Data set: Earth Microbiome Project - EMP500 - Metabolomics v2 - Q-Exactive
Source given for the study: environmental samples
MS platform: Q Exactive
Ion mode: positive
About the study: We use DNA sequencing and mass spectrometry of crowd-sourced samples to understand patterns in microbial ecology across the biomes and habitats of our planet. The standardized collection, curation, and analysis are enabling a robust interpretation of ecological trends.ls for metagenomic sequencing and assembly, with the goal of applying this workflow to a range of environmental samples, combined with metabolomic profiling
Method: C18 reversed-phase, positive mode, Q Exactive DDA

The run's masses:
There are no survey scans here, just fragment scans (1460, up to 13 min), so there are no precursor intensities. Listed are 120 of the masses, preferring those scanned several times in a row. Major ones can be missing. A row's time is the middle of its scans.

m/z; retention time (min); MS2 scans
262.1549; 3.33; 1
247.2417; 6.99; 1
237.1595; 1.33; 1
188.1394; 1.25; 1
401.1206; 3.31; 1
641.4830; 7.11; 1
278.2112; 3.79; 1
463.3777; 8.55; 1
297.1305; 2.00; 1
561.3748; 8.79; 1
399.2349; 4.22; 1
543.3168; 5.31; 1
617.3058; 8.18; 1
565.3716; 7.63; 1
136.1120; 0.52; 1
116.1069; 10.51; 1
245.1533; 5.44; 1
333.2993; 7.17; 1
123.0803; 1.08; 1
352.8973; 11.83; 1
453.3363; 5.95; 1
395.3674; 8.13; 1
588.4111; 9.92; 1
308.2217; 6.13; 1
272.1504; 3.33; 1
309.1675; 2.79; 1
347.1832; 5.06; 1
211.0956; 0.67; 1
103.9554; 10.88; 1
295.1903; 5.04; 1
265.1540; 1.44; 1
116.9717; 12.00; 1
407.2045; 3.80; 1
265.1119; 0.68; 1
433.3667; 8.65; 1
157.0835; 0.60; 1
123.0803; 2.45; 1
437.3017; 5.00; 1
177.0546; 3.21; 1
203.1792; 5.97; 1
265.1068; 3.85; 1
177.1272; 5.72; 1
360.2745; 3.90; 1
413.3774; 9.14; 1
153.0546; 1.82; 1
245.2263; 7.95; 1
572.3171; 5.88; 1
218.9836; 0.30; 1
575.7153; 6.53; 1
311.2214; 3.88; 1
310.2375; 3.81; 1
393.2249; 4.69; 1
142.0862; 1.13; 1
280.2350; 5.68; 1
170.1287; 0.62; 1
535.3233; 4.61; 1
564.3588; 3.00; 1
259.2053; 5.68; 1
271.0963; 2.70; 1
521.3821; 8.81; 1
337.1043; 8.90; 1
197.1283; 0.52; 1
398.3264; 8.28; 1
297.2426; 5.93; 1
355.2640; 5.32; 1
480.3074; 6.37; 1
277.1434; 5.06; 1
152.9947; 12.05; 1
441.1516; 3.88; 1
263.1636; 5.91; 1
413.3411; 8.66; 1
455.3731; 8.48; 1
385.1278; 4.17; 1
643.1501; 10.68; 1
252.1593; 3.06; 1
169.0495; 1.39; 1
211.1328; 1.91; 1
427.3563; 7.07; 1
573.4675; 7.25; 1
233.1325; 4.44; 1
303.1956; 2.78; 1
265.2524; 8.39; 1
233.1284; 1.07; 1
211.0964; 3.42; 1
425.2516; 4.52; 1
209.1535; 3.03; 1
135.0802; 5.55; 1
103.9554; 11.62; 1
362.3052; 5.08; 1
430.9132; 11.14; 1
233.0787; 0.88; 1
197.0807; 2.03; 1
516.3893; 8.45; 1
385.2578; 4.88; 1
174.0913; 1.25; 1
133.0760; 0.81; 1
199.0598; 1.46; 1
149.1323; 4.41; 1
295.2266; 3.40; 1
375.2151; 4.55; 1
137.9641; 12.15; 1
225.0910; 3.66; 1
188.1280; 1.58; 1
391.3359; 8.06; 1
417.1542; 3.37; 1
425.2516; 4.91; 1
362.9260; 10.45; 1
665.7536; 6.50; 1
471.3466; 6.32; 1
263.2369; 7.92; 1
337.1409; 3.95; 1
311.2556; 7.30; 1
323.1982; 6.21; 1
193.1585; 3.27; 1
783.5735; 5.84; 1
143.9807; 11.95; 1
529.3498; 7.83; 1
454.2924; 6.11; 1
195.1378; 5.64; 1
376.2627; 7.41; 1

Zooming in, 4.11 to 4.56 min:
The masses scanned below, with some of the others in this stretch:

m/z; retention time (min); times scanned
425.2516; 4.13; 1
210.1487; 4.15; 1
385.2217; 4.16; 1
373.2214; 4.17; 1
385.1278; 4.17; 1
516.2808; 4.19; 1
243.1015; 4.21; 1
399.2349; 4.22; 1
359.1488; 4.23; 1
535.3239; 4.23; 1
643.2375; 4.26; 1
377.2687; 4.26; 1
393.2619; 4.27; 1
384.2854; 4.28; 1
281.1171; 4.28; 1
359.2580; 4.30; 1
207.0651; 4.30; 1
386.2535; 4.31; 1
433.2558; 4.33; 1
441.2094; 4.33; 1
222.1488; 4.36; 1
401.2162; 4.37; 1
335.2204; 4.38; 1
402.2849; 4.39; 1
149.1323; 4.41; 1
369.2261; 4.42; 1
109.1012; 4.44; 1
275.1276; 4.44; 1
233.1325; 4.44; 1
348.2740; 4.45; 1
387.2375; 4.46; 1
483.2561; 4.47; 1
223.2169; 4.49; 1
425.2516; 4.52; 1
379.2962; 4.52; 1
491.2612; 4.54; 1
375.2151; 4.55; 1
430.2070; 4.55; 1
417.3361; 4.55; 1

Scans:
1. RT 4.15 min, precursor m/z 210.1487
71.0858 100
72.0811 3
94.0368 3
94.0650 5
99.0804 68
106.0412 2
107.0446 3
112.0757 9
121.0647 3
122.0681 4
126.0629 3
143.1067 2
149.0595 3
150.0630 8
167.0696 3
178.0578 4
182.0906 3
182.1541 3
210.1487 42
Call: Composition C12H20NO2+; not identified further. (p = 1.00).
Annotated peaks:
m/z 71.0858 C5H11+
m/z 94.0650 C6H8N+
m/z 99.0804 C6H11O+
m/z 112.0757 C6H10NO+
m/z 210.1487 C12H20NO2+ precursor

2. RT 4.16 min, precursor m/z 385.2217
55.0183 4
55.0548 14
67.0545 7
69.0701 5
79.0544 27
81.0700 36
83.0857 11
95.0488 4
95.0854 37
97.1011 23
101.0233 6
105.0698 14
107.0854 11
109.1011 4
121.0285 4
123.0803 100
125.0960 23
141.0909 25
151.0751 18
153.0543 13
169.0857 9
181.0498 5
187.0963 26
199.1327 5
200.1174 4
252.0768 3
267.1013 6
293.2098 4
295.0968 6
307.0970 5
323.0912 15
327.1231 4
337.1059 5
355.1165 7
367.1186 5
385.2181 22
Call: Ion formula probably C20H33O7+. This ion alone may not settle the call. (p = 0.74).
Annotated peaks:
m/z 55.0183 C3H3O+
m/z 55.0548 C4H7+
m/z 67.0545 C5H7+
m/z 69.0701 C5H9+
m/z 79.0544 C6H7+
m/z 81.0700 C6H9+
m/z 83.0857 C6H11+
m/z 95.0854 C7H11+
m/z 97.1011 C7H13+
m/z 101.0233 C4H5O3+
m/z 105.0698 C8H9+
m/z 107.0854 C8H11+
m/z 123.0803 C8H11O+
m/z 125.0960 C8H13O+
m/z 141.0909 C8H13O2+
m/z 151.0751 C9H11O2+
m/z 153.0543 C8H9O3+
m/z 169.0857 C9H13O3+
m/z 181.0498 C9H9O4+
m/z 187.0963 C9H15O4+
m/z 199.1327 C11H19O3+
m/z 385.2181 C20H33O7+ precursor

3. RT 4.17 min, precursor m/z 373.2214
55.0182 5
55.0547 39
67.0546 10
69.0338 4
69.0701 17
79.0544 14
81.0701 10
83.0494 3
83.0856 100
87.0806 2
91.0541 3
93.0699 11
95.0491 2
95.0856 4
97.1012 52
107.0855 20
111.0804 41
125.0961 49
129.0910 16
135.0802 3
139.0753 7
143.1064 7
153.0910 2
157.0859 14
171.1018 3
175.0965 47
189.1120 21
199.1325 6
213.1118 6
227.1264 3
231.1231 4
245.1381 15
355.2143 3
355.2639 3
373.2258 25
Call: Ion formula probably C19H33O7+. (p = 0.88).
Annotated peaks:
m/z 55.0182 C3H3O+
m/z 55.0547 C4H7+
m/z 67.0546 C5H7+
m/z 69.0338 C4H5O+
m/z 69.0701 C5H9+
m/z 79.0544 C6H7+
m/z 81.0701 C6H9+
m/z 83.0856 C6H11+
m/z 93.0699 C7H9+
m/z 95.0856 C7H11+
m/z 97.1012 C7H13+
m/z 107.0855 C8H11+
m/z 111.0804 C7H11O+
m/z 125.0961 C8H13O+
m/z 129.0910 C7H13O2+
m/z 139.0753 C8H11O2+
m/z 143.1064 C8H15O2+
m/z 157.0859 C8H13O3+
m/z 175.0965 C8H15O4+
m/z 189.1120 C9H17O4+
m/z 199.1325 C11H19O3+
m/z 213.1118 C11H17O4+
m/z 231.1231 C11H19O5+
m/z 245.1381 C12H21O5+
m/z 373.2258 C19H33O7+ precursor

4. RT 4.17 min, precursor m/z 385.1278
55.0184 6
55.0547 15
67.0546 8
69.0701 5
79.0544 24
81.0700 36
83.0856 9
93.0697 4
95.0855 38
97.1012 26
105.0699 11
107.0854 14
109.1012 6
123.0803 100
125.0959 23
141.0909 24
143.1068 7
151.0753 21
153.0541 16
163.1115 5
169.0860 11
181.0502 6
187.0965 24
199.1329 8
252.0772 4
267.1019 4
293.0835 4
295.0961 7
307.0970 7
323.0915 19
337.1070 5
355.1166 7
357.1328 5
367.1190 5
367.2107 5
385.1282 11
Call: Composition C21H21O7+; not identified further. This scan alone may not settle the call. (p = 0.97).
Annotated peaks:
m/z 55.0184 C3H3O+
m/z 55.0547 C4H7+
m/z 67.0546 C5H7+
m/z 69.0701 C5H9+
m/z 79.0544 C6H7+
m/z 81.0700 C6H9+
m/z 83.0856 C6H11+
m/z 93.0697 C7H9+
m/z 95.0855 C7H11+
m/z 97.1012 C7H13+
m/z 105.0699 C8H9+
m/z 107.0854 C8H11+
m/z 109.1012 C8H13+
m/z 123.0803 C8H11O+
m/z 125.0959 C8H13O+
m/z 141.0909 C8H13O2+
m/z 151.0753 C9H11O2+
m/z 153.0541 C8H9O3+
m/z 163.1115 C11H15O+
m/z 169.0860 C9H13O3+
m/z 181.0502 C9H9O4+
m/z 187.0965 C9H15O4+
m/z 267.1019 C17H15O3+
m/z 295.0961 C18H15O4+
m/z 307.0970 C19H15O4+
m/z 323.0915 C19H15O5+
m/z 337.1070 C20H17O5+
m/z 355.1166 C20H19O6+
m/z 357.1328 C20H21O6+
m/z 385.1282 C21H21O7+ precursor

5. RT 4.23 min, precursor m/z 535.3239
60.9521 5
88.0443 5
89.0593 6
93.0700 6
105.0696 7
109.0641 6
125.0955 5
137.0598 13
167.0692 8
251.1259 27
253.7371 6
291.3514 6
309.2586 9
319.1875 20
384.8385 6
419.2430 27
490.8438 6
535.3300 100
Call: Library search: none. No confident formula. Low-mass fragments fit 137.0598 C8H9O2+, 125.0955 C8H13O+, 105.0696 C8H9+, 93.0700 C7H9+, 89.0593 C4H9O2+.

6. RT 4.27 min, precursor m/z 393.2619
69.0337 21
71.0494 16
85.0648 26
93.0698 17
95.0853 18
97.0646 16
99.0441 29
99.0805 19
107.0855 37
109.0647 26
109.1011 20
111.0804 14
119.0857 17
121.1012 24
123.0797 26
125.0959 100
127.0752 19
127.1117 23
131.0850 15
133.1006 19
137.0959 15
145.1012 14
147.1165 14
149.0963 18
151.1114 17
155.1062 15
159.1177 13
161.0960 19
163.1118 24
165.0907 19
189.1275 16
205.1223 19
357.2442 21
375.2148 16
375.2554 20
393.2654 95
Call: Ion formula probably C23H37O5+. This ion alone may not settle the call. (p = 0.83).
Annotated peaks:
m/z 69.0337 C4H5O+
m/z 71.0494 C4H7O+
m/z 85.0648 C5H9O+
m/z 93.0698 C7H9+
m/z 95.0853 C7H11+
m/z 97.0646 C6H9O+
m/z 99.0441 C5H7O2+
m/z 99.0805 C6H11O+
m/z 107.0855 C8H11+
m/z 109.0647 C7H9O+
m/z 109.1011 C8H13+
m/z 111.0804 C7H11O+
m/z 119.0857 C9H11+
m/z 121.1012 C9H13+
m/z 123.0797 C8H11O+
m/z 125.0959 C8H13O+
m/z 127.0752 C7H11O2+
m/z 127.1117 C8H15O+
m/z 131.0850 C10H11+
m/z 133.1006 C10H13+
m/z 137.0959 C9H13O+
m/z 145.1012 C11H13+
m/z 147.1165 C11H15+
m/z 149.0963 C10H13O+
m/z 151.1114 C10H15O+
m/z 155.1062 C9H15O2+
m/z 159.1177 C12H15+
m/z 161.0960 C11H13O+
m/z 163.1118 C11H15O+
m/z 165.0907 C10H13O2+
m/z 189.1275 C13H17O+
m/z 205.1223 C13H17O2+
m/z 393.2654 C23H37O5+ precursor

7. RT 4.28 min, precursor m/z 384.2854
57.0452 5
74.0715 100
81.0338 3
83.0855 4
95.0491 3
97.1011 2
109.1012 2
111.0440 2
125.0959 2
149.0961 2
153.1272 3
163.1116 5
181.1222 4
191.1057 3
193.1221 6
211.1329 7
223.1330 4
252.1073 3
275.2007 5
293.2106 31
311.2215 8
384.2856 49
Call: Ion formula probably C20H38N3O4+. (p = 0.50).
Annotated peaks:
m/z 57.0452 C2H5N2+
m/z 163.1116 C11H15O+
m/z 193.1221 C12H17O2+
m/z 211.1329 C12H19O3+
m/z 275.2007 C18H27O2+
m/z 293.2106 C18H29O3+
m/z 311.2215 C18H31O4+
m/z 384.2856 C20H38N3O4+ precursor

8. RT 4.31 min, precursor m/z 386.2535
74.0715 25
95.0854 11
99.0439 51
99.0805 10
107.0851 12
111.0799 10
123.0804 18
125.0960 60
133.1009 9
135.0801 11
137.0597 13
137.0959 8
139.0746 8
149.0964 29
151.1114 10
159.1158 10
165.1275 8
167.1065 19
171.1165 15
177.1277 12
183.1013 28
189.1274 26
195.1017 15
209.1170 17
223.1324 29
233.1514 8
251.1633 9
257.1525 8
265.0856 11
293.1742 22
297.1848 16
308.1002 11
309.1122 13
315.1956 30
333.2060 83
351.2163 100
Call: Ion formula probably C20H36NO6+. (p = 0.85).
Annotated peaks:
m/z 95.0854 C7H11+
m/z 99.0439 C5H7O2+
m/z 99.0805 C6H11O+
m/z 107.0851 C8H11+
m/z 111.0799 C7H11O+
m/z 123.0804 C8H11O+
m/z 125.0960 C8H13O+
m/z 133.1009 C10H13+
m/z 135.0801 C9H11O+
m/z 137.0597 C8H9O2+
m/z 137.0959 C9H13O+
m/z 139.0746 C8H11O2+
m/z 149.0964 C10H13O+
m/z 151.1114 C10H15O+
m/z 159.1158 C12H15+
m/z 165.1275 C11H17O+
m/z 167.1065 C10H15O2+
m/z 171.1165 C13H15+
m/z 177.1277 C12H17O+
m/z 183.1013 C10H15O3+
m/z 189.1274 C13H17O+
m/z 195.1017 C11H15O3+
m/z 209.1170 C12H17O3+
m/z 223.1324 C13H19O3+
m/z 251.1633 C15H23O3+
m/z 257.1525 C17H21O2+
m/z 293.1742 C17H25O4+
m/z 297.1848 C20H25O2+
m/z 315.1956 C20H27O3+
m/z 333.2060 C20H29O4+
m/z 351.2163 C20H31O5+

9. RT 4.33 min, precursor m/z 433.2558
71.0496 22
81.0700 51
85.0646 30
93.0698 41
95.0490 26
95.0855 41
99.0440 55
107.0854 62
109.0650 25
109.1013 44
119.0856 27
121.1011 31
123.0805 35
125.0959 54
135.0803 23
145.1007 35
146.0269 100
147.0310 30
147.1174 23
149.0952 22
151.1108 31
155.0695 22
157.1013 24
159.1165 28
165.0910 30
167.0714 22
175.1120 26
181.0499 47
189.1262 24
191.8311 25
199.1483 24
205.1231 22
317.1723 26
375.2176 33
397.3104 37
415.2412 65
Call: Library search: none. No confident formula. Low-mass fragments fit 165.0910 C10H13O2+, 159.1165 C12H15+, 157.1013 C12H13+, 145.1007 C11H13+, 135.0803 C9H11O+, 125.0959 C8H13O+, 123.0805 C8H11O+, 121.1011 C9H13+, 119.0856 C9H11+, 109.1013 C8H13+, 109.0650 C7H9O+, 107.0854 C8H11+, 99.0440 C5H7O2+, 95.0855 C7H11+, 95.0490 C6H7O+, 93.0698 C7H9+, 85.0646 C5H9O+, 81.0700 C6H9+.

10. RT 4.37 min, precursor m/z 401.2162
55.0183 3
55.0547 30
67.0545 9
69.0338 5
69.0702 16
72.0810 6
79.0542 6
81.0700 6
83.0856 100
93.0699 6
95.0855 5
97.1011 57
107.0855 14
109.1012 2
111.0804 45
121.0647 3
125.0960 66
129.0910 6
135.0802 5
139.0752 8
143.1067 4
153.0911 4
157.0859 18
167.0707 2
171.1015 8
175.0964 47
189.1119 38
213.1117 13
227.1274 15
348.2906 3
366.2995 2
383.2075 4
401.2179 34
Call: Ion formula probably C20H33O8+. (p = 0.70).
Annotated peaks:
m/z 55.0547 C4H7+
m/z 67.0545 C5H7+
m/z 69.0338 C4H5O+
m/z 69.0702 C5H9+
m/z 79.0542 C6H7+
m/z 81.0700 C6H9+
m/z 83.0856 C6H11+
m/z 93.0699 C7H9+
m/z 95.0855 C7H11+
m/z 97.1011 C7H13+
m/z 107.0855 C8H11+
m/z 111.0804 C7H11O+
m/z 125.0960 C8H13O+
m/z 129.0910 C7H13O2+
m/z 135.0802 C9H11O+
m/z 139.0752 C8H11O2+
m/z 143.1067 C8H15O2+
m/z 153.0911 C9H13O2+
m/z 157.0859 C8H13O3+
m/z 171.1015 C9H15O3+
m/z 175.0964 C8H15O4+
m/z 189.1119 C9H17O4+
m/z 213.1117 C11H17O4+
m/z 227.1274 C12H19O4+
m/z 401.2179 C20H33O8+ precursor

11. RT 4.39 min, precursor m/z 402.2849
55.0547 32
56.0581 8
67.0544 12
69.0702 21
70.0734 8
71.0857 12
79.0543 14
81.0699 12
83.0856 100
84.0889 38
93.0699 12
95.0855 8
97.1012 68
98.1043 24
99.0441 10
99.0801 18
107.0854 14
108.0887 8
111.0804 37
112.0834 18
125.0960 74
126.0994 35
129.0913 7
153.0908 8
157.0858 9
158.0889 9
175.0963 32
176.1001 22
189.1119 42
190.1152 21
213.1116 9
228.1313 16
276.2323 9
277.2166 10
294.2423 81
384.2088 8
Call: Ion formula probably C21H40NO6+. (p = 0.70).
Annotated peaks:
m/z 55.0547 C4H7+
m/z 67.0544 C5H7+
m/z 69.0702 C5H9+
m/z 71.0857 C5H11+
m/z 79.0543 C6H7+
m/z 81.0699 C6H9+
m/z 83.0856 C6H11+
m/z 93.0699 C7H9+
m/z 95.0855 C7H11+
m/z 97.1012 C7H13+
m/z 99.0441 C5H7O2+
m/z 99.0801 C6H11O+
m/z 107.0854 C8H11+
m/z 111.0804 C7H11O+
m/z 125.0960 C8H13O+
m/z 129.0913 C7H13O2+
m/z 153.0908 C9H13O2+
m/z 157.0858 C8H13O3+
m/z 175.0963 C8H15O4+
m/z 189.1119 C9H17O4+
m/z 213.1116 C11H17O4+
m/z 276.2323 C18H30NO+
m/z 277.2166 C18H29O2+
m/z 294.2423 C18H32NO2+

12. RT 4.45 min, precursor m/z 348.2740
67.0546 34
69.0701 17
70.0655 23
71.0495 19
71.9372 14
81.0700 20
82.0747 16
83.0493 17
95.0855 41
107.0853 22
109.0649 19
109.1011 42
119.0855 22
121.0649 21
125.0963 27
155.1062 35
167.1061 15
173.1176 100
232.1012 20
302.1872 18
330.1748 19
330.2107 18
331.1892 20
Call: Ion formula probably C18H38NO5+. (p = 0.83).
Annotated peaks:
m/z 67.0546 C5H7+
m/z 69.0701 C5H9+
m/z 71.0495 C4H7O+
m/z 81.0700 C6H9+
m/z 83.0493 C5H7O+
m/z 95.0855 C7H11+
m/z 107.0853 C8H11+
m/z 109.0649 C7H9O+
m/z 109.1011 C8H13+
m/z 119.0855 C9H11+
m/z 121.0649 C8H9O+
m/z 125.0963 C8H13O+
m/z 155.1062 C9H15O2+
m/z 167.1061 C10H15O2+
m/z 173.1176 C9H17O3+

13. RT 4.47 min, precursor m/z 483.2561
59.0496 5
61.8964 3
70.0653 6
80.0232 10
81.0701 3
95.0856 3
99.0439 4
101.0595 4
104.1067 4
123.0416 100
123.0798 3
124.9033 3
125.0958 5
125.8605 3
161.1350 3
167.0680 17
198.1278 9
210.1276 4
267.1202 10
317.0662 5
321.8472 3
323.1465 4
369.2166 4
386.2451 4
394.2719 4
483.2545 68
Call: Ion formula probably C23H40NaO9+. This ion alone may not settle the call. (p = 0.59).
Annotated peaks:
m/z 59.0496 C3H7O+
m/z 99.0439 C5H7O2+
m/z 101.0595 C5H9O2+
m/z 123.0416 C5H8NaO2+
m/z 125.0958 C8H13O+
m/z 167.0680 C7H12NaO3+
m/z 267.1202 C12H20NaO5+
m/z 483.2545 C23H40NaO9+ precursor

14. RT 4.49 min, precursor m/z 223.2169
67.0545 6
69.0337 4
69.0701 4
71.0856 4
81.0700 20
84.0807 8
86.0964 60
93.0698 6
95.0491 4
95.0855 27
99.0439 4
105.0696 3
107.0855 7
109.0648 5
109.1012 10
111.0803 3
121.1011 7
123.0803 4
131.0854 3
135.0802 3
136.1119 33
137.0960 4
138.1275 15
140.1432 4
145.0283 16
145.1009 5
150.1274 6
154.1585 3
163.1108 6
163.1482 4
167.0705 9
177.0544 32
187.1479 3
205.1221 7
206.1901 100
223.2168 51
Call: Likely formula C14H26N2 ([M+H]+, ion C14H27N2+). (p = 0.91).
Annotated peaks:
m/z 67.0545 C5H7+
m/z 69.0701 C5H9+
m/z 81.0700 C6H9+
m/z 84.0807 C5H10N+
m/z 86.0964 C5H12N+
m/z 93.0698 C7H9+
m/z 95.0855 C7H11+
m/z 107.0855 C8H11+
m/z 109.1012 C8H13+
m/z 121.1011 C9H13+
m/z 136.1119 C9H14N+
m/z 138.1275 C9H16N+
m/z 140.1432 C9H18N+
m/z 150.1274 C10H16N+
m/z 206.1901 C14H24N+
m/z 223.2168 C14H27N2+ precursor

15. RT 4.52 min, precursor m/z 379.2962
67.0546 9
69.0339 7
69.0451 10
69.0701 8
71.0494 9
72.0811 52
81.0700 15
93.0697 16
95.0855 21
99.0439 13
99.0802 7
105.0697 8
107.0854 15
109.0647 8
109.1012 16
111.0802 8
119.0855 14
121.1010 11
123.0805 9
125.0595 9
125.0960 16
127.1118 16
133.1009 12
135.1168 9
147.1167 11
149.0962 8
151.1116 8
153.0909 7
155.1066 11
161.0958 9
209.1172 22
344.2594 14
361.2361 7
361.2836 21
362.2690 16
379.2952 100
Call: Ion formula probably C22H39N2O3+. This scan alone may not settle the call. (p = 0.74).
Annotated peaks:
m/z 67.0546 C5H7+
m/z 69.0339 C4H5O+
m/z 69.0451 C3H5N2+
m/z 69.0701 C5H9+
m/z 71.0494 C4H7O+
m/z 72.0811 C4H10N+
m/z 81.0700 C6H9+
m/z 93.0697 C7H9+
m/z 95.0855 C7H11+
m/z 99.0439 C5H7O2+
m/z 99.0802 C6H11O+
m/z 105.0697 C8H9+
m/z 107.0854 C8H11+
m/z 109.0647 C7H9O+
m/z 109.1012 C8H13+
m/z 111.0802 C7H11O+
m/z 119.0855 C9H11+
m/z 121.1010 C9H13+
m/z 123.0805 C8H11O+
m/z 125.0595 C7H9O2+
m/z 125.0960 C8H13O+
m/z 127.1118 C8H15O+
m/z 133.1009 C10H13+
m/z 135.1168 C10H15+
m/z 147.1167 C11H15+
m/z 149.0962 C10H13O+
m/z 151.1116 C10H15O+
m/z 153.0909 C9H13O2+
m/z 155.1066 C9H15O2+
m/z 161.0958 C11H13O+
m/z 209.1172 C12H17O3+
m/z 361.2836 C22H37N2O2+
m/z 362.2690 C22H36NO3+
m/z 379.2952 C22H39N2O3+ precursor

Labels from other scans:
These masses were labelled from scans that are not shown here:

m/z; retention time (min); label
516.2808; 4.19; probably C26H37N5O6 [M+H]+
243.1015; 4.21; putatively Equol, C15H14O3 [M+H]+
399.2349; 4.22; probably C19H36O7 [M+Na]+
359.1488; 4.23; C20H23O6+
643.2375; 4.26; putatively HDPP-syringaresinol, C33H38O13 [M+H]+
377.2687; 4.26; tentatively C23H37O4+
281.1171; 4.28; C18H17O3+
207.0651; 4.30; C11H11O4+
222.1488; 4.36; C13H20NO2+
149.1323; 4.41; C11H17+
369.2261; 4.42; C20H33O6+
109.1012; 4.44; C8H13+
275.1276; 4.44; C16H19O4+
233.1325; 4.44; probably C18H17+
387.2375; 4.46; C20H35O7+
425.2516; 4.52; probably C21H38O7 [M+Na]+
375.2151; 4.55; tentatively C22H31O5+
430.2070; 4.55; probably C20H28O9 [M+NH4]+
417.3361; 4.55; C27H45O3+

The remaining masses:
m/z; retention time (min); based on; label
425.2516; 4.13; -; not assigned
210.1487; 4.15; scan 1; C12H20NO2+
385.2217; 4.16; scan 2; tentatively C20H33O7+
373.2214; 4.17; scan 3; tentatively C19H33O7+
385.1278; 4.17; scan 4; probably C21H21O7+
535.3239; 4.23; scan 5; not assigned
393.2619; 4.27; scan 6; tentatively C23H37O5+
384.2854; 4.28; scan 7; tentatively C20H38N3O4+
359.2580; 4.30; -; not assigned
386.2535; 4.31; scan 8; tentatively C20H36NO6+
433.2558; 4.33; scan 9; not assigned
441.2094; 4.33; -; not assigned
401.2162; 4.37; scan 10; tentatively C20H33O8+
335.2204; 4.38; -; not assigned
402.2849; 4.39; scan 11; tentatively C21H40NO6+
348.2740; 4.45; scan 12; tentatively C18H38NO5+
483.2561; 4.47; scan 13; tentatively C23H40NaO9+
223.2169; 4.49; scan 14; probably C14H26N2 [M+H]+
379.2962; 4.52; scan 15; tentatively C22H39N2O3+
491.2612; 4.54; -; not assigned